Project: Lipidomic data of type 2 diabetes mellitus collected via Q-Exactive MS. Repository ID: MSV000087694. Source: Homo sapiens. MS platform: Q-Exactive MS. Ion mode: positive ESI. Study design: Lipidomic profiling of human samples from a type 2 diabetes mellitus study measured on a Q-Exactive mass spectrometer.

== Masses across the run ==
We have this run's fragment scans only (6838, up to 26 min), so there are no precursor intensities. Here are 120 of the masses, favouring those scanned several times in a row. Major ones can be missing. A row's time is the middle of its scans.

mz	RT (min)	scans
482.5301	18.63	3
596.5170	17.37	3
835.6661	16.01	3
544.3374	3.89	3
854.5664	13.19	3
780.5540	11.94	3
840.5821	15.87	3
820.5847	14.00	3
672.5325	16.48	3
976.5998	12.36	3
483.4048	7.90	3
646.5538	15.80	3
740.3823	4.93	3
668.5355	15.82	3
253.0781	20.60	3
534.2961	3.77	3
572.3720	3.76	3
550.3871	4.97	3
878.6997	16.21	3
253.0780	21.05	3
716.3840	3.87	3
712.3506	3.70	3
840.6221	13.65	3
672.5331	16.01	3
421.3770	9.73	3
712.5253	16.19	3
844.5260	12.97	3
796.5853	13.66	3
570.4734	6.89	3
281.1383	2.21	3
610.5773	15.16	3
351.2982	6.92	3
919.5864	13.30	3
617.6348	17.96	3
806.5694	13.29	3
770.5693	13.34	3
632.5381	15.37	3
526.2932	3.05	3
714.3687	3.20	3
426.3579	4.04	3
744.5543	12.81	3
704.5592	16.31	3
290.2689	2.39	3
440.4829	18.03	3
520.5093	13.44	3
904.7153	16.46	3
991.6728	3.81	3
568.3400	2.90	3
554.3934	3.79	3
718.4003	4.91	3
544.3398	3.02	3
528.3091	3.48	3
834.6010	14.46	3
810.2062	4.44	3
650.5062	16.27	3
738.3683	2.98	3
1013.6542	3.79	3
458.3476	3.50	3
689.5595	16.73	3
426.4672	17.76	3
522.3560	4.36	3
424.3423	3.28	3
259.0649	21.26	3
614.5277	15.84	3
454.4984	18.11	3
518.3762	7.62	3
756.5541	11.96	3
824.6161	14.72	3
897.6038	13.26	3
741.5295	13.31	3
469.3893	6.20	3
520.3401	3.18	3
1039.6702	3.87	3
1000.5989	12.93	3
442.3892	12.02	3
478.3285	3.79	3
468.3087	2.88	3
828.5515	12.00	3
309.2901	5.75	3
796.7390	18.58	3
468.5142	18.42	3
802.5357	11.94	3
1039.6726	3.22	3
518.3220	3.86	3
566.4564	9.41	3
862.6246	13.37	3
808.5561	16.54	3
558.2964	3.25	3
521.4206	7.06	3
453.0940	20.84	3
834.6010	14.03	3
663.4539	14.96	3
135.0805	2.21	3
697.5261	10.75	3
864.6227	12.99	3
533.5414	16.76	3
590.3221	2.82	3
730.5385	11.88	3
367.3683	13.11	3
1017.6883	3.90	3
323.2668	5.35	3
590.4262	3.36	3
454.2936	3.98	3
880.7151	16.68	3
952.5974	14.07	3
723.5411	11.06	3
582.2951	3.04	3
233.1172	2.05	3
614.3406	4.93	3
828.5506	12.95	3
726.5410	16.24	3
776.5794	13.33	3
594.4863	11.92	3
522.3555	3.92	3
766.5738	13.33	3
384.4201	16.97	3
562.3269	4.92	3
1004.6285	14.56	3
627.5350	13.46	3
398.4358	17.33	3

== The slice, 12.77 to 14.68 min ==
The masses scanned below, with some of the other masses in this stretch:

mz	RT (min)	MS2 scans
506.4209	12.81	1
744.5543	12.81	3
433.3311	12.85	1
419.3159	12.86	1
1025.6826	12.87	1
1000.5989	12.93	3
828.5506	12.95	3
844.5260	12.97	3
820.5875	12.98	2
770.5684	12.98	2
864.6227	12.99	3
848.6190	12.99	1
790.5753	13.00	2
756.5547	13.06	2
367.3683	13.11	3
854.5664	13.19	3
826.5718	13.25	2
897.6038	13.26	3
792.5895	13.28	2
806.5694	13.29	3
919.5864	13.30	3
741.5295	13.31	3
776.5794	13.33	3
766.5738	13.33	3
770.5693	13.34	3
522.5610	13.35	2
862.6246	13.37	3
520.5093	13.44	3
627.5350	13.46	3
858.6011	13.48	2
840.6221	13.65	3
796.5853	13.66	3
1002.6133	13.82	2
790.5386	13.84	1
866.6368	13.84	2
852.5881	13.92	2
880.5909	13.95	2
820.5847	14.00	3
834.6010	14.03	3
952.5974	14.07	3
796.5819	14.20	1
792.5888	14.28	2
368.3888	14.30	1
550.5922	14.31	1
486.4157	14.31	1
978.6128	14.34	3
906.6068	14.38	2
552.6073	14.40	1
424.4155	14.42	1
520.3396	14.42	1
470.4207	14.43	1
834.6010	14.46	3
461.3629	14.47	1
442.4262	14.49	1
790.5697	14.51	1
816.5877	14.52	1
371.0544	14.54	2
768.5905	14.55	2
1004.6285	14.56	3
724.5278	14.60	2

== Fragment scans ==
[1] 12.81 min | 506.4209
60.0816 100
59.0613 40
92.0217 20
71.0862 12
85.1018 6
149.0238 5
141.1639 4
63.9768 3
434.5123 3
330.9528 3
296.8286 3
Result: Ion formula probably C31H56NO4+. This spectrum alone may not be enough to confirm it.
Peak formulas, by exact mass:
71.0862 C5H11+
85.1018 C6H13+
149.0238 C8H5O3+

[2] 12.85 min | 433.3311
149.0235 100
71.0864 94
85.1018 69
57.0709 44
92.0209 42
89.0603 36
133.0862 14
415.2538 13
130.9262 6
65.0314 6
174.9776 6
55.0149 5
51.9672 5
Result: Likely formula C27H44O4 ([M+H]+, ion C27H45O4+). Likely class: Benzene and substituted derivatives.
Ranked candidates for C27H44O4 [M+H]+:
CC(C)CCCCCCCOC(=O)c1ccccc1C(=O)OCCCCCCC(C)C 14%
2-O-decyl 1-O-nonyl benzene-1,2-dicarboxylate, CCCCCCCCCCOC(=O)c1ccccc1C(=O)OCCCCCCCCC 9%
not listed 77%
Peak formulas, by exact mass:
57.0709 C4H9+
71.0864 C5H11+
85.1018 C6H13+
149.0235 C8H5O3+

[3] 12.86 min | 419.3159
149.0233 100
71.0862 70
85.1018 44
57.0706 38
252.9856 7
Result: Likely formula C26H42O4 ([M+H]+, ion C26H43O4+). Likely class: Benzene and substituted derivatives.
Peak formulas, by exact mass:
57.0706 C4H9+
71.0862 C5H11+
85.1018 C6H13+
149.0233 C8H5O3+

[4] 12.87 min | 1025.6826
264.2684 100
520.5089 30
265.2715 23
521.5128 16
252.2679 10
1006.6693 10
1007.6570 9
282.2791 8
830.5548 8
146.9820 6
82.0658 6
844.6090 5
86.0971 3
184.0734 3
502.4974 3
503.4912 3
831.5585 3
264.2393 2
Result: Composition C52H98NO18+; not identified further. The selected precursor is its M+1 isotope peak.

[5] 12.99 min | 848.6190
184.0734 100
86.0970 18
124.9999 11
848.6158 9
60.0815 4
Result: Composition C49H87NO8P+; not identified further. Likely class: Glycerophospholipids.
Peak formulas, by exact mass:
60.0815 C3H10N+
86.0970 C5H12N+
124.9999 C2H6O4P+
184.0734 C5H15NO4P+
848.6158 C49H87NO8P+ precursor

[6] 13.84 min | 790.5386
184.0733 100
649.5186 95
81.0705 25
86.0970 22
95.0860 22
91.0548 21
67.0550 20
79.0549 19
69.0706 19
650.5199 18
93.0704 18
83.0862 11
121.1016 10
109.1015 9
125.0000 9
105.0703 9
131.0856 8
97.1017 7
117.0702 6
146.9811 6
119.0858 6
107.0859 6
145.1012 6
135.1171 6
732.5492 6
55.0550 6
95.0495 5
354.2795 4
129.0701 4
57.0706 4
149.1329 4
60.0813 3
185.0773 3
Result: Composition C45H77NO8P+; not identified further. Likely class: Glycerophospholipids.
Peak formulas, by exact mass:
55.0550 C4H7+
67.0550 C5H7+
69.0706 C5H9+
79.0549 C6H7+
81.0705 C6H9+
83.0862 C6H11+
86.0970 C5H12N+
91.0548 C7H7+
93.0704 C7H9+
95.0495 C6H7O+
95.0860 C7H11+
97.1017 C7H13+
105.0703 C8H9+
107.0859 C8H11+
109.1015 C8H13+
117.0702 C9H9+
119.0858 C9H11+
121.1016 C9H13+
125.0000 C2H6O4P+
131.0856 C10H11+
135.1171 C10H15+
145.1012 C11H13+
184.0733 C5H15NO4P+
354.2795 C24H36NO+

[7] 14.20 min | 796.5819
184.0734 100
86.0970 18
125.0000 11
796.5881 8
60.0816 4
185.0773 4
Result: Ion formula probably C45H83NO8P+.
Peak formulas, by exact mass:
86.0970 C5H12N+
125.0000 C2H6O4P+
184.0734 C5H15NO4P+
796.5881 C45H83NO8P+ precursor

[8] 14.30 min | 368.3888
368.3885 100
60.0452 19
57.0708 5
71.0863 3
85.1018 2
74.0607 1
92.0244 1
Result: Tentatively N-docosylacetamide, CCCCCCCCCCCCCCCCCCCCCCNC(C)=O or a related isomer (C24H49NO, [M+H]+). Likely class: Carboxylic acids and derivatives.
Peak formulas, by exact mass:
57.0708 C4H9+
60.0452 C2H6NO+
71.0863 C5H11+
74.0607 C3H8NO+
85.1018 C6H13+
368.3885 C24H50NO+ precursor

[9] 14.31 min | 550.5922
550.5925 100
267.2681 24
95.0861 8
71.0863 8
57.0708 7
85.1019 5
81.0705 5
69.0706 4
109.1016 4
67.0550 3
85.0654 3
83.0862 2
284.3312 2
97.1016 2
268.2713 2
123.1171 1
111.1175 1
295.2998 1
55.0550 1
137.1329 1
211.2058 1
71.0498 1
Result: Composition C37H76NO+; not identified further.
Peak formulas, by exact mass:
57.0708 C4H9+
67.0550 C5H7+
69.0706 C5H9+
71.0863 C5H11+
81.0705 C6H9+
83.0862 C6H11+
85.0654 C5H9O+
85.1019 C6H13+
95.0861 C7H11+
97.1016 C7H13+
109.1016 C8H13+
111.1175 C8H15+
123.1171 C9H15+
295.2998 C20H39O+
550.5925 C37H76NO+ precursor

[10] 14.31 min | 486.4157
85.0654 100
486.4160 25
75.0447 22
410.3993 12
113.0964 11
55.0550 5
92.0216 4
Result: Ion formula probably C28H56NO5+.
Peak formulas, by exact mass:
55.0550 C4H7+
75.0447 C3H7O2+
85.0654 C5H9O+
113.0964 C7H13O+
486.4160 C28H56NO5+ precursor

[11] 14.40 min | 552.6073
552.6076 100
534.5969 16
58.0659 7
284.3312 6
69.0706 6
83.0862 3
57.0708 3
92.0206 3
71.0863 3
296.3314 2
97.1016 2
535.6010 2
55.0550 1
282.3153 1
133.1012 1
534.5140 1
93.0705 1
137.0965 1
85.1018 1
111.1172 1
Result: Likely formula C37H77NO ([M+H]+, ion C37H78NO+).

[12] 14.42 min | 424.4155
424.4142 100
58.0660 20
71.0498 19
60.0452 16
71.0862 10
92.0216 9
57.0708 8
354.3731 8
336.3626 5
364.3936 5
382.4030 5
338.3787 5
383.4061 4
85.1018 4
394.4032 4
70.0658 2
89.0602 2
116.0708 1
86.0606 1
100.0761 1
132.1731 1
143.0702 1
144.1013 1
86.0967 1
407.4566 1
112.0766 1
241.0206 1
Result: Ion formula probably C27H54NO2+. Another ion of the same compound would help confirm this.
Peak formulas, by exact mass:
57.0708 C4H9+
58.0660 C3H8N+
60.0452 C2H6NO+
70.0658 C4H8N+
71.0498 C4H7O+
71.0862 C5H11+
85.1018 C6H13+
86.0606 C4H8NO+
86.0967 C5H12N+
100.0761 C5H10NO+
112.0766 C6H10NO+
116.0708 C5H10NO2+
338.3787 C23H48N+ (loss of C4H6O2)
424.4142 C27H54NO2+ precursor

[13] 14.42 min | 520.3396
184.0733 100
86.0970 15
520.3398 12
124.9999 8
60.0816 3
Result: Probably LPC 18:2, C26H50NO7P, as [M+H]+.
Peak formulas, by exact mass:
86.0970 C5H12N+
124.9999 C2H6O4P+
184.0733 C5H15NO4P+
520.3398 C26H51NO7P+ precursor

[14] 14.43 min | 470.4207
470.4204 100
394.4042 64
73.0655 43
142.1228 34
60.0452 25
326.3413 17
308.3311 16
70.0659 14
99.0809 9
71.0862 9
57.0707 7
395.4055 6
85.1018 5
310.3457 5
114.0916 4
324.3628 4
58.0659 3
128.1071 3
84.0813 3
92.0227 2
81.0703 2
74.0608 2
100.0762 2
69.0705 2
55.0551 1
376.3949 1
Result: Likely formula C28H55NO4 ([M+H]+, ion C28H56NO4+).
Peak formulas, by exact mass:
57.0707 C4H9+
58.0659 C3H8N+
60.0452 C2H6NO+
70.0659 C4H8N+
71.0862 C5H11+
73.0655 C4H9O+
84.0813 C5H10N+
85.1018 C6H13+
99.0809 C6H11O+
114.0916 C6H12NO+
128.1071 C7H14NO+
142.1228 C8H16NO+
324.3628 C22H46N+
470.4204 C28H56NO4+ precursor

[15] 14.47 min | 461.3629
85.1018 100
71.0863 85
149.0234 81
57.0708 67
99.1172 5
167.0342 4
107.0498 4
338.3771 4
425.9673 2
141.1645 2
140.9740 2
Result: Tentatively CC(C)CCCCCCCCOC(=O)c1ccccc1C(=O)OCCCCCCCC(C)C or a related isomer (C29H48O4, [M+H]+). Likely class: Benzene and substituted derivatives.
Ranked candidates for C29H48O4 [M+H]+:
CC(C)CCCCCCCCOC(=O)c1ccccc1C(=O)OCCCCCCCC(C)C 16%
1-O-decyl 2-O-undecyl benzene-1,2-dicarboxylate, CCCCCCCCCCCOC(=O)c1ccccc1C(=O)OCCCCCCCCCC 8%
CC(C)CCCCCCCCCCOC(=O)c1ccccc1C(=O)OCCCCCC(C)C 5%
1-O-decyl 2-O-(9-methyldecyl) benzene-1,2-dicarboxylate, CCCCCCCCCCOC(=O)c1ccccc1C(=O)OCCCCCCCCC(C)C 4%
2-O-(8-methylnonyl) 1-O-undecyl benzene-1,2-dicarboxylate, CCCCCCCCCCCOC(=O)c1ccccc1C(=O)OCCCCCCCC(C)C 3%
not listed 64%
Peak formulas, by exact mass:
57.0708 C4H9+
71.0863 C5H11+
85.1018 C6H13+
99.1172 C7H15+
149.0234 C8H5O3+
167.0342 C8H7O4+

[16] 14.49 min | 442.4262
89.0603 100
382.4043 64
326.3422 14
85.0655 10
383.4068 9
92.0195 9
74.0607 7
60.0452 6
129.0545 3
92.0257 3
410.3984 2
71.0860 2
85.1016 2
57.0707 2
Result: Likely formula C27H55NO3 ([M+H]+, ion C27H56NO3+).
Peak formulas, by exact mass:
60.0452 C2H6NO+
74.0607 C3H8NO+
85.0655 C5H9O+
326.3422 C21H44NO+

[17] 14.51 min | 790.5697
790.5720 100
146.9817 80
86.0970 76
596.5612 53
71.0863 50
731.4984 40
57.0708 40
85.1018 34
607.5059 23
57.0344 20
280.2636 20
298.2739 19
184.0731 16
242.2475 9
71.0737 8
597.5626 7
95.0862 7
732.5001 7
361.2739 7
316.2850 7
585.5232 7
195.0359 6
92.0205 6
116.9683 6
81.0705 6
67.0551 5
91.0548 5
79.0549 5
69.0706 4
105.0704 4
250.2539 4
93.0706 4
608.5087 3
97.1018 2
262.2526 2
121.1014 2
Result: Tentatively the lipid PC O-36:4 (C44H82NO7P, [M+Na]+). Another ion of the same compound would help confirm this.
Peak formulas, by exact mass:
57.0344 C3H5O+
57.0708 C4H9+
67.0551 C5H7+
69.0706 C5H9+
71.0863 C5H11+
79.0549 C6H7+
81.0705 C6H9+
85.1018 C6H13+
86.0970 C5H12N+
91.0548 C7H7+
93.0706 C7H9+
95.0862 C7H11+
105.0704 C8H9+
146.9817 C2H5NaO4P+
250.2539 C17H32N+
280.2636 C18H34NO+
316.2850 C18H38NO3+
361.2739 C21H38NaO3+
585.5232 C37H70NaO3+
790.5720 C44H82NNaO7P+ precursor

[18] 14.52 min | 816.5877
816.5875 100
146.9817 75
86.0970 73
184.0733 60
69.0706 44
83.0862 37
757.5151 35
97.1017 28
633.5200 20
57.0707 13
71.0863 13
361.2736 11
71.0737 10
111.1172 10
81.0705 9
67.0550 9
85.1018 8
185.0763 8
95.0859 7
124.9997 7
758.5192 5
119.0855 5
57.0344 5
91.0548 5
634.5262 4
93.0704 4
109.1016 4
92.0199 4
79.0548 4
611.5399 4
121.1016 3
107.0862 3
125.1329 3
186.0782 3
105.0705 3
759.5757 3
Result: Ion formula probably C46H84NNaO7P+. Likely class: Glycerophospholipids.
Peak formulas, by exact mass:
57.0344 C3H5O+
57.0707 C4H9+
67.0550 C5H7+
69.0706 C5H9+
71.0863 C5H11+
79.0548 C6H7+
81.0705 C6H9+
83.0862 C6H11+
85.1018 C6H13+
86.0970 C5H12N+
91.0548 C7H7+
93.0704 C7H9+
95.0859 C7H11+
97.1017 C7H13+
107.0862 C8H11+
109.1016 C8H13+
111.1172 C8H15+
119.0855 C9H11+
121.1016 C9H13+
125.1329 C9H17+
146.9817 C2H5NaO4P+
361.2736 C21H38NaO3+
611.5399 C39H72NaO3+
757.5151 C43H75NaO7P+ (loss of C3H9N)
816.5875 C46H84NNaO7P+ precursor

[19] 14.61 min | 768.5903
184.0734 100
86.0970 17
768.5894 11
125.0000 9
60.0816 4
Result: Comes out with scan 17, and together they fit one molecule, C44H82NO7P, as [M+Na]+ there and [M+H]+ here. Lipid: PC O-36:4 (C44H82NO7P, [M+H]+).
Peak formulas, by exact mass:
86.0970 C5H12N+
125.0000 C2H6O4P+
184.0734 C5H15NO4P+
768.5894 C44H83NO7P+ precursor

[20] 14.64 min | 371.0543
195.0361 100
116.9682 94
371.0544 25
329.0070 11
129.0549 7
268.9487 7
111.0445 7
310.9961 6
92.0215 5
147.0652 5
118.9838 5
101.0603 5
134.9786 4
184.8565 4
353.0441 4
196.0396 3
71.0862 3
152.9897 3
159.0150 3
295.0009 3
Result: Likely metal adduct ion.

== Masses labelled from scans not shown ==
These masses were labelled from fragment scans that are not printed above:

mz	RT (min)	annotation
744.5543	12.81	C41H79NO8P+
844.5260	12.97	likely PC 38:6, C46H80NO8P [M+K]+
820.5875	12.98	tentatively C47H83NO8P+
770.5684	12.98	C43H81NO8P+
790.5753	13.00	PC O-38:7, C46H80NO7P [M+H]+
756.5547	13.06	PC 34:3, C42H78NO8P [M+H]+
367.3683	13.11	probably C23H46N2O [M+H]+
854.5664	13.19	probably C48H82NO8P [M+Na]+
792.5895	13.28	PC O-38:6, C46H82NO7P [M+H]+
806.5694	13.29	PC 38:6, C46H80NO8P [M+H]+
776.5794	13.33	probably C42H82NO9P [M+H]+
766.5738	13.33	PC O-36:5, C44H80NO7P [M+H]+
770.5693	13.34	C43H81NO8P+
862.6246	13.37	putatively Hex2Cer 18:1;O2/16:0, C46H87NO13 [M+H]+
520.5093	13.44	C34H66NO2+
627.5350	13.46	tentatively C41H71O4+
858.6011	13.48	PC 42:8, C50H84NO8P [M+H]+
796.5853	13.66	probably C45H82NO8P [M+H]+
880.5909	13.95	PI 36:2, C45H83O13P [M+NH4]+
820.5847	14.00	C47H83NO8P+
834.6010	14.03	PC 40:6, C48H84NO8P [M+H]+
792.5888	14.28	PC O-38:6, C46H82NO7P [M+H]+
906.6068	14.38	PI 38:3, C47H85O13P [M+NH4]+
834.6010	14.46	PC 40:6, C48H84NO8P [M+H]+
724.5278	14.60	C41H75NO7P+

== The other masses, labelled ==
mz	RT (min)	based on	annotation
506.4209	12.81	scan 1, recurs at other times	tentatively C31H56NO4+ (perhaps background, or a peak's tail)
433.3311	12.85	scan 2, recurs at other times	probably C27H44O4 [M+H]+ (perhaps background, or a peak's tail)
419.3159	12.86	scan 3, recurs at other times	probably C26H42O4 [M+H]+ (perhaps background, or a peak's tail)
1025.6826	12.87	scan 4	perhaps an isotope peak of C52H98NO18+
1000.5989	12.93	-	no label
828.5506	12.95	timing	probably [M+Na]+ of the molecule that gives 844.5260 (likely PC 38:6)
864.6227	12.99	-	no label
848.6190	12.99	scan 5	C49H87NO8P+
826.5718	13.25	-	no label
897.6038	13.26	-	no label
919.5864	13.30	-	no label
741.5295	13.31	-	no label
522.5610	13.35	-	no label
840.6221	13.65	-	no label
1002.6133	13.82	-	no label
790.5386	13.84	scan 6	C45H77NO8P+
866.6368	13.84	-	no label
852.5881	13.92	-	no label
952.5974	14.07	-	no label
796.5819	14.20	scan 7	tentatively C45H83NO8P+
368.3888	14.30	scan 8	tentatively N-docosylacetamide or an isomer, C24H49NO [M+H]+
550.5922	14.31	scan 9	C37H76NO+
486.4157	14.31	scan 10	tentatively C28H56NO5+
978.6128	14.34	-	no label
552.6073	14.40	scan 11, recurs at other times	probably C37H77NO [M+H]+ (perhaps background, or a peak's tail)
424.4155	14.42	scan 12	tentatively C27H54NO2+
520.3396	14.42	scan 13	likely LPC 18:2, C26H50NO7P [M+H]+
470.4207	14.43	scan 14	probably C28H55NO4 [M+H]+
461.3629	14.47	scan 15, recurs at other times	tentatively CC(C)CCCCCCCCOC(=O)c1ccccc1C(=O)OCCCCCCCC(C)C or an isomer, C29H48O4 [M+H]+, usually a lab contaminant (perhaps background, or a peak's tail)
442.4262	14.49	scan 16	probably C27H55NO3 [M+H]+
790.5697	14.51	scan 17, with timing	probably [M+Na]+ of the molecule that gives 768.5905 (PC O-36:4)
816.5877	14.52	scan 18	tentatively C46H84NNaO7P+
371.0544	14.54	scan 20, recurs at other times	probably a metal adduct ion (perhaps background, or a peak's tail)
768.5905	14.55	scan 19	PC O-36:4, C44H82NO7P [M+H]+
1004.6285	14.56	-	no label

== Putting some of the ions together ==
- At 12.97 min, 2 masses probably come from one molecule, likely PC 38:6 (C46H80NO8P): 844.5260 [M+K]+ and 828.5506 [M+Na]+.
- At 14.55 min, 2 masses probably come from one molecule, PC O-36:4 (C44H82NO7P): 768.5905 [M+H]+ and 790.5697 [M+Na]+.